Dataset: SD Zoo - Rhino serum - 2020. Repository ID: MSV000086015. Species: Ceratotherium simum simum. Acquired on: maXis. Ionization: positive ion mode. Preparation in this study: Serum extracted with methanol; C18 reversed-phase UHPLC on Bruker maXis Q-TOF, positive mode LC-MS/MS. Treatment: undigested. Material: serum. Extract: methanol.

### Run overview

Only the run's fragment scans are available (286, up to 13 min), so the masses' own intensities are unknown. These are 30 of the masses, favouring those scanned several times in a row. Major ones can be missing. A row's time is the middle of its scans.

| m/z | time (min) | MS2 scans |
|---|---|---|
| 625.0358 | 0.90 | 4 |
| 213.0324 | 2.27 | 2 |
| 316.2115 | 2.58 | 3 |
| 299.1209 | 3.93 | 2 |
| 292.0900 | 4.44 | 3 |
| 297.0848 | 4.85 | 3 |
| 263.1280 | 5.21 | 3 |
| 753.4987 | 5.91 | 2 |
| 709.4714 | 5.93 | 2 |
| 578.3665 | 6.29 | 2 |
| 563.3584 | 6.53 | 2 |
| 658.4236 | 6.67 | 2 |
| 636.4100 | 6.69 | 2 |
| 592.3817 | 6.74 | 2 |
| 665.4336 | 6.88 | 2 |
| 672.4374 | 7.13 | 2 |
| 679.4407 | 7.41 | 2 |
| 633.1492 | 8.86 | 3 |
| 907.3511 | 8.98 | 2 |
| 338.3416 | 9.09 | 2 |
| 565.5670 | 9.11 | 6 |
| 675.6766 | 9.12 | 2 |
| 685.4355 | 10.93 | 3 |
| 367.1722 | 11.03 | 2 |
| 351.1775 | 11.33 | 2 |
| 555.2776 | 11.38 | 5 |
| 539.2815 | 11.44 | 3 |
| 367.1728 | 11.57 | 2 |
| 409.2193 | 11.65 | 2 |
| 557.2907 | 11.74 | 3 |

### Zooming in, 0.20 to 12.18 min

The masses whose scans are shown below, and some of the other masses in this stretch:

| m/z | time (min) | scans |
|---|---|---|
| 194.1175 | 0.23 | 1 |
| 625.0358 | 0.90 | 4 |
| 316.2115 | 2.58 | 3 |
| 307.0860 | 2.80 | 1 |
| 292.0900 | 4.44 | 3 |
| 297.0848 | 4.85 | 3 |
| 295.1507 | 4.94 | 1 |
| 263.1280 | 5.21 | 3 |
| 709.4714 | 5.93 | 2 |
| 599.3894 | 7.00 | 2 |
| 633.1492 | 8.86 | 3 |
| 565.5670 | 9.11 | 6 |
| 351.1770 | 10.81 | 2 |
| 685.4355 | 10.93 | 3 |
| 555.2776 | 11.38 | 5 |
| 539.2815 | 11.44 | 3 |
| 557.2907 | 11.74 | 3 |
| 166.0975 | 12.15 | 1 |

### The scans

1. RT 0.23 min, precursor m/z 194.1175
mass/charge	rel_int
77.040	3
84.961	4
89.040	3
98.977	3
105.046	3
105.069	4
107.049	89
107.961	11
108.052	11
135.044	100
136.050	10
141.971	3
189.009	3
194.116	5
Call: Tentative composition C11H16NO2+. This spectrum alone may not be enough to confirm it. Estimated probability 0.84.
Possible structures for C11H16NO2 [M]+ (probability): (4-carboxyphenyl)methyl-trimethylazanium, C[N+](C)(C)Cc1ccc(C(=O)O)cc1 10%; none of these 90%
Fragment ions: 105.069 = C8H9+ (C3H7NO2 lost); 107.049 = C7H7O+ (C4H9NO lost); 135.044 = C8H7O2+ (C3H9N lost); 194.116 = C11H16NO2+ (precursor)

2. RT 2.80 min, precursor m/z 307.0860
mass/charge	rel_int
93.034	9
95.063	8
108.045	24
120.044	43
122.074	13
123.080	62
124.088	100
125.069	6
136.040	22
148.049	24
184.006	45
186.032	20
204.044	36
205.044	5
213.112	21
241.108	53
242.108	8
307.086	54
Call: [M+H]+ of C13H14N4O3S, probably Cc1cc(C)nc(NS(=O)(=O)c2ccc(NC=O)cc2)n1. Estimated probability 0.72. Likely class: Benzene and substituted derivatives.
Possible structures for C13H14N4O3S [M+H]+ (probability): Cc1cc(C)nc(NS(=O)(=O)c2ccc(NC=O)cc2)n1 72%; none of these 28%
Fragment ions: 93.034 = C6H5O+; 108.045 = C6H6NO+; 120.044 = C7H6NO+ (piece *c1ccc(NC=O)cc1); 123.080 = C8H11O+; 124.088 = C6H10N3+ (piece *Nc1nc(C)cc(C)n1); 136.040 = C7H6NO2+; 184.006 = C7H6NO3S+ (piece *S(=O)(=O)c1ccc(NC=O)cc1); 186.032 = C11H6O3+•; 204.044 = C6H10N3O3S+; 205.044 = C10H9N2OS+; 241.108 = C13H13N4O+ (H2O2S lost); 307.086 = C13H15N4O3S+ (precursor)

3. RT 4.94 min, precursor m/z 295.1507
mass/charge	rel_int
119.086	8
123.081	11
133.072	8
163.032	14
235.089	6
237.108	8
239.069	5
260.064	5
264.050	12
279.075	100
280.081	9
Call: By mass alone: 123.081 C8H11O+, 119.086 C9H11+.

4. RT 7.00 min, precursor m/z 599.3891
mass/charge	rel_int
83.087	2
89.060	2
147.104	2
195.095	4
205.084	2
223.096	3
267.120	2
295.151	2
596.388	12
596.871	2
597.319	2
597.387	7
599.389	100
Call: By mass alone: 89.060 C4H9O2+, 83.087 C6H11+. Often a marker: 89.060 (polyethylene glycol unit); isomers are possible.

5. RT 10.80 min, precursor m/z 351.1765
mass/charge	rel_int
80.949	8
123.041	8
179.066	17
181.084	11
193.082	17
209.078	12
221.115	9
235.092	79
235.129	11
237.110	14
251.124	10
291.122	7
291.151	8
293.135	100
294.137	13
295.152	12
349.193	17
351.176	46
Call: Tentative composition C17H28NaO6+. Possibly formed in the source.

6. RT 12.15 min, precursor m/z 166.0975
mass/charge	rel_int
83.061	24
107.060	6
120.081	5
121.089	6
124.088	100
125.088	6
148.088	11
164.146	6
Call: C8H12N3O+; most likely C8H11N3O as [M+H]+. No structure assigned.

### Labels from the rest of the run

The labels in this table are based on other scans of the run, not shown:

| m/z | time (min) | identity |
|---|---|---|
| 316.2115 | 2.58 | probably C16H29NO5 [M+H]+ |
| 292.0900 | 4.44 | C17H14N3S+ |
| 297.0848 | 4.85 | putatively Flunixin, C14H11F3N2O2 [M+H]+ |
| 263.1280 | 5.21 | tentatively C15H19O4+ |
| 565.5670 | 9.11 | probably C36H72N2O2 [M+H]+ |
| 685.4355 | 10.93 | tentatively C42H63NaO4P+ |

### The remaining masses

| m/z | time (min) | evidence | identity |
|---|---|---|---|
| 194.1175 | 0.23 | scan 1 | tentatively C11H16NO2+ |
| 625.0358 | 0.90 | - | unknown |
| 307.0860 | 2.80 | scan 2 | likely Cc1cc(C)nc(NS(=O)(=O)c2ccc(NC=O)cc2)n1, C13H14N4O3S [M+H]+ |
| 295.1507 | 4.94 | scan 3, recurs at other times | unknown (perhaps background, or a peak's tail) |
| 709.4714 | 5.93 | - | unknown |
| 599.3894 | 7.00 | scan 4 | unknown |
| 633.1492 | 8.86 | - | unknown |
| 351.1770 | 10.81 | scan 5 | tentatively C17H28NaO6+ |
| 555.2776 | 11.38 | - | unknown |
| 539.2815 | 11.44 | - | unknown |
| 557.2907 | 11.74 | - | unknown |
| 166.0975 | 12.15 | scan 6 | probably C8H11N3O [M+H]+ |